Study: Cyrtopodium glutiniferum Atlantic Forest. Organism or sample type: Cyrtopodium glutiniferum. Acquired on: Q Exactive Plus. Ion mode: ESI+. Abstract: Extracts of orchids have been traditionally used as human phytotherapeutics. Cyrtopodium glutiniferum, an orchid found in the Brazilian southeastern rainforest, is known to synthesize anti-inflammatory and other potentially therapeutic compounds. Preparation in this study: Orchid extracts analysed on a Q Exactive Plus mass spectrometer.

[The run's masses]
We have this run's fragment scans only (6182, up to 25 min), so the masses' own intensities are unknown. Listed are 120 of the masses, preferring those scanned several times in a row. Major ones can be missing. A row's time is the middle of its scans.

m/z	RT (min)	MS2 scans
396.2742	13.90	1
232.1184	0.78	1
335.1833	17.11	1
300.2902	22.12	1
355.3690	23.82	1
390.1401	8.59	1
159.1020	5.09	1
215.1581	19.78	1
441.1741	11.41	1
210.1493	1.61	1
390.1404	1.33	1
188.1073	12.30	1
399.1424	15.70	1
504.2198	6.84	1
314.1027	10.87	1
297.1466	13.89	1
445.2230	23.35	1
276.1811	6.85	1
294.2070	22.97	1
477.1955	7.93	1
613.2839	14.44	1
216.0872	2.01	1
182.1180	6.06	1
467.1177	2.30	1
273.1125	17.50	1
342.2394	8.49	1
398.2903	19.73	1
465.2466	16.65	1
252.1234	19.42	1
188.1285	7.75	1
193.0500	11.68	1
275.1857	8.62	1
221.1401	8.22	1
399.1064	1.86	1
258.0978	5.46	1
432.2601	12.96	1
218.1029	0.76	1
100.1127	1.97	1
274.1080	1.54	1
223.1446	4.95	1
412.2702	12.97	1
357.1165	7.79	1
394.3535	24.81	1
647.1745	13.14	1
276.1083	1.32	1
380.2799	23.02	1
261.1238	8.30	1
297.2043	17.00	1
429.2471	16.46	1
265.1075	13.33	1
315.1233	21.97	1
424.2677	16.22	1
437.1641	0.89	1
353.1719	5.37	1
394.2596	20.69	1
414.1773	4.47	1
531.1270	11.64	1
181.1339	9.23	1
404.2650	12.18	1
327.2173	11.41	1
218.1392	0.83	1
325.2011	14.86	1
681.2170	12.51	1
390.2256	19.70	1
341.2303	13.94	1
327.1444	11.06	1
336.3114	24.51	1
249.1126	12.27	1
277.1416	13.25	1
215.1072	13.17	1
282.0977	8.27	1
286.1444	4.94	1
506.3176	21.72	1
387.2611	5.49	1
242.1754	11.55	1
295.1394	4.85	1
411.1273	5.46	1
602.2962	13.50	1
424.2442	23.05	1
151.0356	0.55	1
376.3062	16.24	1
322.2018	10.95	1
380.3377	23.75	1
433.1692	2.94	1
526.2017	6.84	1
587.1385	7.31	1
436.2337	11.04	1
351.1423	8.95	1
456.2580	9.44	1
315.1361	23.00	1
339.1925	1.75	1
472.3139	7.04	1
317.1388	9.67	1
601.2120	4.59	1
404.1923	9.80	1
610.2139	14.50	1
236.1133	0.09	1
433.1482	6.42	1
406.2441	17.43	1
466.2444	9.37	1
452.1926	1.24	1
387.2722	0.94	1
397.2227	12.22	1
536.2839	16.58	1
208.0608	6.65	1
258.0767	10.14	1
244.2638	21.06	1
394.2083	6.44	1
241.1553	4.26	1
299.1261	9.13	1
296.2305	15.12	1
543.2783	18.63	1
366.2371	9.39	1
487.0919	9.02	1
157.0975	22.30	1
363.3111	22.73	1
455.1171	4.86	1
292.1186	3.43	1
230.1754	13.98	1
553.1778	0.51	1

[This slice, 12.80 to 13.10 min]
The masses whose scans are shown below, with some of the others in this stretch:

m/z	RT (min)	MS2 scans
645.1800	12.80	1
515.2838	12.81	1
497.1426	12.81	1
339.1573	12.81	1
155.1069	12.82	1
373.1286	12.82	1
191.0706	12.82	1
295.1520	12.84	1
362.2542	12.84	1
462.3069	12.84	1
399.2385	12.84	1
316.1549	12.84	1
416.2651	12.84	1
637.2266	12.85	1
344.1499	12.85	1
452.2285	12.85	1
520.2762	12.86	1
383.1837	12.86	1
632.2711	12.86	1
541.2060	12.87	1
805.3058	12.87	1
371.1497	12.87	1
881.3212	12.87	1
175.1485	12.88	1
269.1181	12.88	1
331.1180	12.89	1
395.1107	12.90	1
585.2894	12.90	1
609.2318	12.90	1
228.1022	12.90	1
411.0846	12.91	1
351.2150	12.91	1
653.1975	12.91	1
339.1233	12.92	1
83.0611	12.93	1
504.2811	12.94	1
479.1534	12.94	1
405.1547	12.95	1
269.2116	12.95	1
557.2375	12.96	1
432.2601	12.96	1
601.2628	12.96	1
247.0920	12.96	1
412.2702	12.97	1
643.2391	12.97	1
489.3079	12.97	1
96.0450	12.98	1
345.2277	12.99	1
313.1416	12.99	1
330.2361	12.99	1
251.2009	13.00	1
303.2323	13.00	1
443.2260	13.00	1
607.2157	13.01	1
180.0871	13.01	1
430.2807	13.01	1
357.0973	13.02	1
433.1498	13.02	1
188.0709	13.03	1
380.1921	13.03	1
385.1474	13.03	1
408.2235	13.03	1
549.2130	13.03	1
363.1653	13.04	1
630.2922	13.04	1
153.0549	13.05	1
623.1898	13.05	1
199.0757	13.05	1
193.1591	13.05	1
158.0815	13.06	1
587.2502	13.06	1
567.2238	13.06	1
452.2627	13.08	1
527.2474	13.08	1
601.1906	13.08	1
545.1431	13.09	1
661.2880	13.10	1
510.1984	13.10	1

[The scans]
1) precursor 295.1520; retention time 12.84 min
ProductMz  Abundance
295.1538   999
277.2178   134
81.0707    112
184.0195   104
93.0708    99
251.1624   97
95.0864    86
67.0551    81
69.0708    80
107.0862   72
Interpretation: Ion formula probably C14H24NaO5+.
Annotated peaks: 67.0551 = C5H7+ | 69.0708 = C5H9+ | 81.0707 = C6H9+ | 93.0708 = C7H9+ | 95.0864 = C7H11+ | 107.0862 = C8H11+ | 251.1624 = C13H24NaO3+ (CO2 lost) | 295.1538 = precursor

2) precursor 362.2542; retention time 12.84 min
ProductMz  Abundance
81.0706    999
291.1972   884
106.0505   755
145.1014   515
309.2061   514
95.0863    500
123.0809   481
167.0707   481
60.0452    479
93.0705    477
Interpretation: Ion formula probably C18H36NO6+.
Candidates for C18H32O6 [M+NH4]+, with the chance of each: delta14-9-PhytoF, CCC(O)C=CC(O)C1CC(O)C(CCCCCCCC(=O)O)O1: 14% | FA 18:2+4O, CCC(O)C1CC(O)C(C=CC(O)CCCCCCCC(=O)O)O1: 6% | other: 80%
Annotated peaks: 60.0452 = C2H6NO+ | 81.0706 = C6H9+ | 93.0705 = C7H9+ | 95.0863 = C7H11+ | 106.0505 = C3H8NO3+ | 123.0809 = C8H11O+ | 145.1014 = C11H13+ | 167.0707 = C9H11O3+ | 291.1972 = C18H27O3+

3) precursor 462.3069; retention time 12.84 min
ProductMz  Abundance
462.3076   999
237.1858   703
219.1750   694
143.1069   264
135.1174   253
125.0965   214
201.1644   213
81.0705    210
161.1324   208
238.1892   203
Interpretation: Ion formula probably C23H44NO8+. This spectrum alone may not be enough to confirm it.
Annotated peaks: 81.0705 = C6H9+ | 125.0965 = C8H13O+ | 135.1174 = C10H15+ | 143.1069 = C8H15O2+ | 161.1324 = C12H17+ | 201.1644 = C15H21+ | 219.1750 = C15H23O+ | 237.1858 = C15H25O2+ | 462.3076 = precursor

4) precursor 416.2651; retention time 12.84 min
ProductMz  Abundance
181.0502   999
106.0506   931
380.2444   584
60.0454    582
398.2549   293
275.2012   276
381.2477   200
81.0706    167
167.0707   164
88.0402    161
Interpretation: C21H38NO7+; most likely C21H37NO7 as [M+H]+. No structure assigned.
Annotated peaks: 60.0454 = C2H6NO+ | 81.0706 = C6H9+ | 88.0402 = C3H6NO2+ | 106.0506 = C3H8NO3+ | 167.0707 = C9H11O3+ | 181.0502 = C9H9O4+ | 275.2012 = C18H27O2+ | 380.2444 = C21H34NO5+ (2 H2O lost) | 398.2549 = C21H36NO6+ (H2O lost)

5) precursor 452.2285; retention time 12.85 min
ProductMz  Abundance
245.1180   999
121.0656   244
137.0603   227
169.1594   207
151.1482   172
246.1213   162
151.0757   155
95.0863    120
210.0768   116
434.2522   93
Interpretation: C23H34NO8+; most likely C23H30O8 as [M+NH4]+. No structure assigned.
Annotated peaks: 95.0863 = C7H11+ | 121.0656 = C8H9O+ | 137.0603 = C8H9O2+ | 151.0757 = C9H11O2+ | 151.1482 = C11H19+ | 169.1594 = C11H21O+ | 210.0768 = C10H12NO4+ | 245.1180 = C15H17O3+

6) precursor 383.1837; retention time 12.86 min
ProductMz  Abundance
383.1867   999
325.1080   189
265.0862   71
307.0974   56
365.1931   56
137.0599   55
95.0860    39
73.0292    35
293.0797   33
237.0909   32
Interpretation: Low-mass fragments fit 95.0860 C7H11+, 73.0292 C3H5O2+.

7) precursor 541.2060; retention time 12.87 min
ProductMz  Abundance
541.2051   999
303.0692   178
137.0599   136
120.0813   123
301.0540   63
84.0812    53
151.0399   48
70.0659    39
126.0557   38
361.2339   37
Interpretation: Low-mass fragments fit 126.0557 C6H8NO2+, 120.0813 C8H10N+, 84.0812 C5H10N+, 70.0659 C4H8N+. Commonly read as 120.0813 (phenylalanine immonium), 84.0812 (lysine or pipecolate immonium), 70.0659 (proline immonium), though other structures fit.

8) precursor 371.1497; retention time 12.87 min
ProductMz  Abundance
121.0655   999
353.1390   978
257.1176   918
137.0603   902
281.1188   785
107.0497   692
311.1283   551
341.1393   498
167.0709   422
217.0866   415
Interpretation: C21H23O6+; most likely C21H22O6 as [M+H]+. No structure assigned.
Annotated peaks: 107.0497 = C7H7O+ | 121.0655 = C8H9O+ | 137.0603 = C8H9O2+ | 167.0709 = C9H11O3+ | 217.0866 = C13H13O3+ | 281.1188 = C18H17O3+ (C3H6O3 lost) | 341.1393 = C20H21O5+ (CH2O lost)

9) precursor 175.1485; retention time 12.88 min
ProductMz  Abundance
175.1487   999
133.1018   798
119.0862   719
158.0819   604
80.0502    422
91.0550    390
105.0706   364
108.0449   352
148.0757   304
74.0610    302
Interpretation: Mass differences fit C3H6 to 133.1018, C4H8 to 119.0862. Low-mass fragments fit 133.1018 C10H13+, 119.0862 C9H11+, 105.0706 C8H9+, 91.0550 C7H7+. Commonly read as 91.0550 (benzyl or tropylium), though other structures fit.

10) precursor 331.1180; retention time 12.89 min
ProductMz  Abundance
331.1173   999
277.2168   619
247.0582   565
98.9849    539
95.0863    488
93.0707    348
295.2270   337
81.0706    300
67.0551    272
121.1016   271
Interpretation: Low-mass fragments fit 121.1016 C9H13+, 95.0863 C7H11+, 93.0707 C7H9+, 81.0706 C6H9+, 67.0551 C5H7+.

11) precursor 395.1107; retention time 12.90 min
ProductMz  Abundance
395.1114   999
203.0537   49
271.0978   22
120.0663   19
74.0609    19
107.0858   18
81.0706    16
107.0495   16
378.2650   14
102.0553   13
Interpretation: Ion formula probably C20H20NaO7+.
Annotated peaks: 81.0706 = C6H9+ | 107.0495 = C7H7O+ | 107.0858 = C8H11+ | 203.0537 = C6H12NaO6+ | 271.0978 = C16H15O4+ | 395.1114 = precursor

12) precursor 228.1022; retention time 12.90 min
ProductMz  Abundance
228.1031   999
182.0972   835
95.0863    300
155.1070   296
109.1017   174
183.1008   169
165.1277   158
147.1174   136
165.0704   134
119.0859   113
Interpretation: C14H14NO2+; most likely C14H13NO2 as [M+H]+. No structure assigned.
Annotated peaks: 119.0859 = C9H11+ | 165.0704 = C13H9+ (CH5NO2 lost) | 182.0972 = C13H12N+ (CH2O2 lost) | 228.1031 = precursor

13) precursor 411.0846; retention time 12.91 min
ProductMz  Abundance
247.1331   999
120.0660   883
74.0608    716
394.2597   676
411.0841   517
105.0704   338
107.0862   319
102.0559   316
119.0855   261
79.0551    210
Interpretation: Low-mass fragments fit 120.0660 C4H10NO3+, 107.0862 C8H11+, 105.0704 C8H9+, 102.0559 C4H8NO2+, 79.0551 C6H7+, 74.0608 C3H8NO+.

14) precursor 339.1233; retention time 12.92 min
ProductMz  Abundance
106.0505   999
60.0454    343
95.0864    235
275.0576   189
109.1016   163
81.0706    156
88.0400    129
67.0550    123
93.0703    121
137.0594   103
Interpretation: The ion is C20H19O5+. A better scan would help confirm this.

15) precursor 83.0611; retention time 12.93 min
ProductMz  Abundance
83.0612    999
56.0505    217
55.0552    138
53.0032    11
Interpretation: C4H7N2+; most likely C4H6N2 as [M+H]+. No structure assigned.
Candidates for C4H6N2 [M+H]+, with the chance of each: Fomepizole, Cc1cn[nH]c1: 12% | 4-methylimidazole, Cc1cnc[nH]1: 6% | 1-Methylimidazole, Cn1ccnc1: 5% | 2-Methylimidazole, Cc1ncc[nH]1: 4% | other: 73%
Annotated peaks: 56.0505 = C3H6N+ (HCN lost) | 83.0612 = precursor

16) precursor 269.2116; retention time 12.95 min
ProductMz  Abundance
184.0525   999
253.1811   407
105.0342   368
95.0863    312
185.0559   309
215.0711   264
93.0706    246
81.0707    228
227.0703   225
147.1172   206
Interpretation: Ion formula probably C16H29O3+.
Annotated peaks: 81.0707 = C6H9+ | 93.0706 = C7H9+ | 95.0863 = C7H11+ | 105.0342 = C7H5O+ | 147.1172 = C11H15+ | 253.1811 = C15H25O3+ (CH4 lost)

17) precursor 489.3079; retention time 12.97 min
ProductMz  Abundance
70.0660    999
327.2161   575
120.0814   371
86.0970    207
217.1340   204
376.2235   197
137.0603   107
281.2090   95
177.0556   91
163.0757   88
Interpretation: C26H41N4O5+; most likely C26H40N4O5 as [M+H]+. No structure assigned.
Candidates for C26H40N4O5 [M+H]+, with the chance of each: CCC(C)C(NC(=O)C(Cc1ccccc1)NC(=O)C1CCCN1C(=O)C(N)CC(C)C)C(=O)O (in silico): 4% | CC(C)CC(N)C(=O)N1CCCC1C(=O)NC(Cc1ccccc1)C(=O)NC(CC(C)C)C(=O)O (in silico): 4% | CCC(C)C(N)C(=O)N1CCCC1C(=O)NC(Cc1ccccc1)C(=O)NC(C(=O)O)C(C)CC (in silico): 3% | other: 89%
Annotated peaks: 70.0660 = C4H8N+ | 86.0970 = C5H12N+ | 120.0814 = C8H10N+ | 137.0603 = C8H9O2+ | 163.0757 = C10H11O2+ | 177.0556 = C10H9O3+ | 217.1340 = C13H17N2O+ | 281.2090 = C12H29N2O5+ | 327.2161 = C16H29N3O4+•

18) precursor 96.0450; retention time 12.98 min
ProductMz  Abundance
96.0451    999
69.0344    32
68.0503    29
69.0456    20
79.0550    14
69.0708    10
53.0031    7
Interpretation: Ion formula probably C5H6NO+.
Annotated peaks: 53.0031 = C3HO+ (C2H5N lost) | 68.0503 = C4H6N+ (CO lost) | 69.0344 = C4H5O+ (HCN lost) | 96.0451 = precursor

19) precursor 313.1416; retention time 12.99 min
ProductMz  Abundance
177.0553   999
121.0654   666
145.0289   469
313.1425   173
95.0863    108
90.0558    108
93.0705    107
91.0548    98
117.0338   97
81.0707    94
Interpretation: Low-mass fragments fit 121.0654 C8H9O+, 95.0863 C7H11+, 93.0705 C7H9+, 91.0548 C7H7+, 90.0558 C3H8NO2+, 81.0707 C6H9+.

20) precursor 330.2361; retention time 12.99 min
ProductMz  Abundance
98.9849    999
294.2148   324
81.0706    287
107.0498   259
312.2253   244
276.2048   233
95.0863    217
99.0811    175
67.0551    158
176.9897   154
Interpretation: Mass differences fit 3 H2O to 276.2048. Low-mass fragments fit 107.0498 C7H7O+, 99.0811 C6H11O+, 95.0863 C7H11+, 81.0706 C6H9+.

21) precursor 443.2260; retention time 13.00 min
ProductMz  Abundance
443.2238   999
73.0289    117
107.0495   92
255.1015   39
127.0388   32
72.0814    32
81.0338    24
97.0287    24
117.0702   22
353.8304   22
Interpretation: Low-mass fragments fit 117.0702 C9H9+, 107.0495 C7H7O+, 97.0287 C5H5O2+, 81.0338 C5H5O+, 73.0289 C3H5O2+, 72.0814 C4H10N+.

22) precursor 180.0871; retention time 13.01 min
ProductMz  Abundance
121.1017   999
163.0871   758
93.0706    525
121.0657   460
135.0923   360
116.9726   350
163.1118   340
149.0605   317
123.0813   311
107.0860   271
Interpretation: Ion formula probably C6H14NO5+. This ion alone may not settle the call. Some main peaks are unassigned, so the spectrum may be mixed.

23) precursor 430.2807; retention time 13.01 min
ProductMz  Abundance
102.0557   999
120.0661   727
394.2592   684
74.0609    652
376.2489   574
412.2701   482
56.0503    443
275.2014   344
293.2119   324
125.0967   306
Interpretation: C22H40NO7+; most likely C22H39NO7 as [M+H]+. No structure assigned.
Annotated peaks: 56.0503 = C3H6N+ | 74.0609 = C3H8NO+ | 102.0557 = C4H8NO2+ | 120.0661 = C4H10NO3+ | 125.0967 = C8H13O+ | 293.2119 = C18H29O3+

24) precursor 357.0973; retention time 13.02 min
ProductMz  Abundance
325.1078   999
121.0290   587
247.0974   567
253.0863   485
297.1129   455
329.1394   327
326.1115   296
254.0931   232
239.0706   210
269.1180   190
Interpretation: C19H17O7+; most likely C19H16O7 as [M+H]+. No structure assigned.
Annotated peaks: 121.0290 = C7H5O2+ | 239.0706 = C15H11O3+ | 253.0863 = C16H13O3+ | 269.1180 = C17H17O3+ (C2O4 lost)

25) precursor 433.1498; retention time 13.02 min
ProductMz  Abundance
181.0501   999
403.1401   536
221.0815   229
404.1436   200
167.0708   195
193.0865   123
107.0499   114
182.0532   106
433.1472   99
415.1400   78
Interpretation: C22H25O9+; most likely C22H24O9 as [M+H]+. No structure assigned.
Candidates for C22H24O9 [M+H]+, with the chance of each: C=C(C(=O)c1cc(OC)c(O)c(OC)c1)C(CO)C(=O)c1cc(OC)c(O)c(OC)c1: 18% | COc1cc(C2OC(=O)C3C(c4cc(OC)c(O)c(OC)c4)OCC23)cc(OC)c1O (in silico): 9% | other: 73%
Annotated peaks: 107.0499 = C7H7O+ | 167.0708 = C9H11O3+ | 181.0501 = C9H9O4+ | 193.0865 = C11H13O3+ | 221.0815 = C12H13O4+ | 403.1401 = C21H23O8+ (CH2O lost) | 415.1400 = C22H23O8+ (H2O lost) | 433.1472 = precursor

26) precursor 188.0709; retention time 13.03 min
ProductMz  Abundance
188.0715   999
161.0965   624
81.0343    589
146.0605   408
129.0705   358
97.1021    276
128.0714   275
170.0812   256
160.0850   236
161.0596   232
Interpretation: Ion formula probably C11H10NO2+.

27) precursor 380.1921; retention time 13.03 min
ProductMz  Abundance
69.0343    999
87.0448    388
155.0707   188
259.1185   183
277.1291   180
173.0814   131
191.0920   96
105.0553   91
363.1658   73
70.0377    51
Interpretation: Likely CC(O)CC(=O)OC(C)CC(=O)OC(C)CC(=O)OC(C)CC(=O)O (C16H26O9, [M+NH4]+). Likely class: Carboxylic acids and derivatives.
Candidates for C16H26O9 [M+NH4]+, with the chance of each: CC(O)CC(=O)OC(C)CC(=O)OC(C)CC(=O)OC(C)CC(=O)O: 78% | other: 22%
Annotated peaks: 69.0343 = C4H5O+ | 87.0448 = C4H7O2+ | 105.0553 = C4H9O3+ | 155.0707 = C8H11O3+ | 173.0814 = C8H13O4+ | 191.0920 = C8H15O5+ | 259.1185 = C12H19O6+ | 277.1291 = C12H21O7+ | 363.1658 = C16H27O9+ (NH3 lost)

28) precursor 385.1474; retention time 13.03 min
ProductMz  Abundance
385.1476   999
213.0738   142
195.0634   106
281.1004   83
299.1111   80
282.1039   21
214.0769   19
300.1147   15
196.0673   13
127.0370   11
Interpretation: Appears at about the same time as scan 27, and the two masses fit one molecule, C16H26O9, as [M+NH4]+ there and [M+Na]+ here. Likely CC(O)CC(=O)OC(C)CC(=O)OC(C)CC(=O)OC(C)CC(=O)O (C16H26O9, [M+Na]+).
Candidates for C16H26O9 [M+Na]+, with the chance of each: CC(O)CC(=O)OC(C)CC(=O)OC(C)CC(=O)OC(C)CC(=O)O: 78% | other: 22%
Annotated peaks: 127.0370 = C4H8NaO3+ | 195.0634 = C8H12NaO4+ | 213.0738 = C8H14NaO5+ | 281.1004 = C12H18NaO6+ | 299.1111 = C12H20NaO7+ (C4H6O2 lost) | 385.1476 = precursor

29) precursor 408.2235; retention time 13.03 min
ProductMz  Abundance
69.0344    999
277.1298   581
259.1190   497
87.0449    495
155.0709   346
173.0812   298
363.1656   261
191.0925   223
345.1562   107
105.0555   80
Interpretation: Tentative formulas, best first: C18H34NO9+ 0.85. Assuming C18H34NO9+: fragment formulas: 345.1562 C16H25O8+, 277.1298 C12H21O7+, 259.1190 C12H19O6+, 191.0925 C8H15O5+, 173.0812 C8H13O4+, 155.0709 C8H11O3+, 105.0555 C4H9O3+, 87.0449 C4H7O2+, 69.0344 C4H5O+.

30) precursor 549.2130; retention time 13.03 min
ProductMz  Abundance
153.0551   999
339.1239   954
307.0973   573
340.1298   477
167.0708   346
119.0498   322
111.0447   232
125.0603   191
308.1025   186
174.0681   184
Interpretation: Ion formula probably C31H33O9+.
Annotated peaks: 111.0447 = C6H7O2+ | 119.0498 = C8H7O+ | 125.0603 = C7H9O2+ | 153.0551 = C8H9O3+ | 167.0708 = C9H11O3+ | 174.0681 = C11H10O2+• | 307.0973 = C19H15O4+ | 339.1239 = C20H19O5+

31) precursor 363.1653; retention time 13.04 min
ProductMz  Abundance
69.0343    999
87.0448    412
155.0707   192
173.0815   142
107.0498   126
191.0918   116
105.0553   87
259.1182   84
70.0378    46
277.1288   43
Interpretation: Comes out with scan 27, and the two masses fit one molecule, C16H26O9, as [M+NH4]+ there and [M+H]+ here. Likely CC(O)CC(=O)OC(C)CC(=O)OC(C)CC(=O)OC(C)CC(=O)O (C16H26O9, [M+H]+). Likely class: Carboxylic acids and derivatives.
Candidates for C16H26O9 [M+H]+, with the chance of each: CC(O)CC(=O)OC(C)CC(=O)OC(C)CC(=O)OC(C)CC(=O)O: 71% | other: 29%
Annotated peaks: 69.0343 = C4H5O+ | 87.0448 = C4H7O2+ | 105.0553 = C4H9O3+ | 107.0498 = C7H7O+ | 155.0707 = C8H11O3+ | 173.0815 = C8H13O4+ | 191.0918 = C8H15O5+ | 259.1182 = C12H19O6+ | 277.1288 = C12H21O7+ (C4H6O2 lost)

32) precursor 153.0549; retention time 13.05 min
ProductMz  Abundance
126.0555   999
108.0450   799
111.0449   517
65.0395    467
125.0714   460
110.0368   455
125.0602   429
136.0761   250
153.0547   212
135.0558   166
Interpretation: C8H9O3+; most likely C8H8O3 as [M+H]+. No structure assigned. Some main peaks are unassigned, so the spectrum may be mixed.

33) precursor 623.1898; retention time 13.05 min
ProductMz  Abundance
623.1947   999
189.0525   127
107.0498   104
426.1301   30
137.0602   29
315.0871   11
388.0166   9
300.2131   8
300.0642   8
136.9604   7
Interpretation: Ion formula probably C31H36KO11+. This ion alone may not settle the call.
Annotated peaks: 107.0498 = C7H7O+ | 137.0602 = C8H9O2+ | 189.0525 = C6H14KO4+ | 315.0871 = C17H15O6+ | 426.1301 = C18H27KO9+• | 623.1947 = precursor

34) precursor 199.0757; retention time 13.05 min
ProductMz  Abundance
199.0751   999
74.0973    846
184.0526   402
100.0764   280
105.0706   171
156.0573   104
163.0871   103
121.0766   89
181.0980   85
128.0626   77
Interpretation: The ion is C13H11O2+. This ion alone may not settle the call.

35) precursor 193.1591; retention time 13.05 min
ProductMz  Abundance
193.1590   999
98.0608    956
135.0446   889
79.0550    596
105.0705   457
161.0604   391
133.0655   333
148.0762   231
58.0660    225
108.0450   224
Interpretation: The ion is C13H21O+. May be an in-source fragment.

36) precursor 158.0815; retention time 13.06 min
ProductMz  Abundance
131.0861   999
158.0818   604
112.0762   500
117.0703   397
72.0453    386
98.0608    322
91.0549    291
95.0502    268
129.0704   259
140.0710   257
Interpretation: C7H12NO3+; most likely C7H11NO3 as [M+H]+. No structure assigned.
Annotated peaks: 72.0453 = C3H6NO+ (C4H6O2 lost) | 95.0502 = C6H7O+ (CH5NO2 lost) | 98.0608 = C5H8NO+ (C2H4O2 lost) | 112.0762 = C6H10NO+ (CH2O2 lost) | 140.0710 = C7H10NO2+ (H2O lost) | 158.0818 = precursor

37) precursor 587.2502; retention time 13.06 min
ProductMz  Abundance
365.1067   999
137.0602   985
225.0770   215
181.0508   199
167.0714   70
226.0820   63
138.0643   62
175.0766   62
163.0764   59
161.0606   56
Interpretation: Ion formula probably C31H39O11+. This ion alone may not settle the call.
Annotated peaks: 137.0602 = C8H9O2+ | 161.0606 = C10H9O2+ | 163.0764 = C10H11O2+ | 167.0714 = C9H11O3+ | 175.0766 = C11H11O2+ | 181.0508 = C9H9O4+ | 225.0770 = C11H13O5+

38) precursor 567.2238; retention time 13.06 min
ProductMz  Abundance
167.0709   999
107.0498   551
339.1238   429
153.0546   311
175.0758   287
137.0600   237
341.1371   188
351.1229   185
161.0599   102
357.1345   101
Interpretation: Ion formula probably C31H35O10+.
Annotated peaks: 107.0498 = C7H7O+ | 137.0600 = C8H9O2+ | 153.0546 = C8H9O3+ | 161.0599 = C10H9O2+ | 167.0709 = C9H11O3+ | 175.0758 = C11H11O2+ | 339.1238 = C20H19O5+ | 357.1345 = C20H21O6+

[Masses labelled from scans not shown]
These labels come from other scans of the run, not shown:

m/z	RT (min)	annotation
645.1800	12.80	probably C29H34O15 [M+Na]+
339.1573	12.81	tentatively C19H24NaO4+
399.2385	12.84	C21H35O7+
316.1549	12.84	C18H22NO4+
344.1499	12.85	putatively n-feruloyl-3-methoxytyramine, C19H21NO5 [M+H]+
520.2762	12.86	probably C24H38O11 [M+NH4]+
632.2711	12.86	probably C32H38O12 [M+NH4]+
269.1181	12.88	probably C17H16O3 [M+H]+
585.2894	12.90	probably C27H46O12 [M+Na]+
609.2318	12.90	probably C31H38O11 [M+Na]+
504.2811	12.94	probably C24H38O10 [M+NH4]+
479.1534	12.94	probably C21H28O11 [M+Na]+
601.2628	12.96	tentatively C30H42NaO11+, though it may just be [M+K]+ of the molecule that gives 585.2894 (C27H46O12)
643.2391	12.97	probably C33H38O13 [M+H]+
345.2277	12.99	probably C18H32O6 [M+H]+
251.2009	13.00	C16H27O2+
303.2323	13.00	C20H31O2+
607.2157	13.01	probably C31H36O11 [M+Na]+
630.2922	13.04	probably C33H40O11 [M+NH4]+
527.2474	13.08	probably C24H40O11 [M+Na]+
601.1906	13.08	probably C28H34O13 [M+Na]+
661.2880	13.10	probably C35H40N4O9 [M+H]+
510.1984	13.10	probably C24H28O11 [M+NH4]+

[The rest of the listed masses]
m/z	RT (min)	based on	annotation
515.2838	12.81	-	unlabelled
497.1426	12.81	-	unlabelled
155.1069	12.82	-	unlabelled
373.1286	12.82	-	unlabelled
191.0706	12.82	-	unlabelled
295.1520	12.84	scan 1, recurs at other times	tentatively C14H24NaO5+ (perhaps background, or a peak's tail)
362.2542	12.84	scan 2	tentatively C18H36NO6+
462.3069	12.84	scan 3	tentatively C23H44NO8+
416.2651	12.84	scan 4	probably C21H37NO7 [M+H]+
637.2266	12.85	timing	probably [M+Na]+ of the molecule that gives 632.2711 (C32H38O12)
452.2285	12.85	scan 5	probably C23H30O8 [M+NH4]+
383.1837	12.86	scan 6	unlabelled
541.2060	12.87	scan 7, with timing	probably [M+K]+ of the molecule that gives 520.2762 (C24H38O11)
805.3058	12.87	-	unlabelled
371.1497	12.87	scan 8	probably C21H22O6 [M+H]+
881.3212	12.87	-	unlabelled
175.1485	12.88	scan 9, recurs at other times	unlabelled (perhaps background, or a peak's tail)
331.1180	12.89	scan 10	unlabelled
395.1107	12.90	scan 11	tentatively C20H20NaO7+
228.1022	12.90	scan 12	probably C14H13NO2 [M+H]+
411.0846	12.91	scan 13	unlabelled
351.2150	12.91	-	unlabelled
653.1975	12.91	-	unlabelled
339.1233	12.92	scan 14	probably C20H19O5+
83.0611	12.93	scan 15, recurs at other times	probably C4H6N2 [M+H]+ (perhaps background, or a peak's tail)
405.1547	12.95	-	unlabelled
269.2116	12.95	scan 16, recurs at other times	tentatively C16H29O3+ (perhaps background, or a peak's tail)
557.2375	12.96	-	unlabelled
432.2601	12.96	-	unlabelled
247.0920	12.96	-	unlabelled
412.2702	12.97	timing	probably [M+H-H2O]+ of the molecule that gives 430.2807 (C22H39NO7)
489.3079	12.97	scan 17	probably C26H40N4O5 [M+H]+
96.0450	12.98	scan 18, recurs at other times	tentatively C5H6NO+ (perhaps background, or a peak's tail)
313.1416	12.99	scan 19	unlabelled
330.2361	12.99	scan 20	unlabelled
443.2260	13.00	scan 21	unlabelled
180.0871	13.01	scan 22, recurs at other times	tentatively C6H14NO5+ (the spectrum may be mixed) (perhaps background, or a peak's tail)
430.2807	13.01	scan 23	probably C22H39NO7 [M+H]+
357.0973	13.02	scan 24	probably C19H16O7 [M+H]+
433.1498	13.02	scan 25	probably C22H24O9 [M+H]+
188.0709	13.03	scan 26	tentatively C11H10NO2+
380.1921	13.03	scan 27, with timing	probably [M+NH4]+ of the molecule that gives 363.1653 (C16H26O9)
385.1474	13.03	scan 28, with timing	probably [M+Na]+ of the molecule that gives 363.1653 (C16H26O9)
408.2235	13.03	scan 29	unlabelled
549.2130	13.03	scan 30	tentatively C31H33O9+
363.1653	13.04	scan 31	likely CC(O)CC(=O)OC(C)CC(=O)OC(C)CC(=O)OC(C)CC(=O)O, C16H26O9 [M+H]+
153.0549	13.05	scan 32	probably C8H8O3 [M+H]+ (the spectrum may be mixed)
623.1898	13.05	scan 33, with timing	probably [M+K]+ of the molecule that gives 607.2157 (C31H36O11)
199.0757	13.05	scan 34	probably C13H11O2+
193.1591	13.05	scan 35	probably C13H21O+
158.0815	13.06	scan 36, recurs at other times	probably C7H11NO3 [M+H]+ (perhaps background, or a peak's tail)
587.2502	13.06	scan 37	tentatively C31H39O11+
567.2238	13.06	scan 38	tentatively C31H35O10+
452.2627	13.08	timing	probably [M+Na]+ of the molecule that gives 430.2807 (C22H39NO7)
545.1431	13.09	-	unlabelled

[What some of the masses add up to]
- At 12.86 min, 2 masses probably come from one molecule, C24H38O11: 520.2762 [M+NH4]+ and 541.2060 [M+K]+.
- At 12.86 min, 2 masses probably come from one molecule, C32H38O12: 632.2711 [M+NH4]+ and 637.2266 [M+Na]+.
- At 13.01 min, 2 masses probably come from one molecule, C31H36O11: 607.2157 [M+Na]+ and 623.1898 [M+K]+.
- At 13.01 min, 3 masses probably come from one molecule, C22H39NO7: 430.2807 [M+H]+, 452.2627 [M+Na]+ and 412.2702 [M+H-H2O]+.
- At 13.04 min, 3 masses probably come from one molecule, likely CC(O)CC(=O)OC(C)CC(=O)OC(C)CC(=O)OC(C)CC(=O)O (C16H26O9): 363.1653 [M+H]+, 385.1474 [M+Na]+ and 380.1921 [M+NH4]+.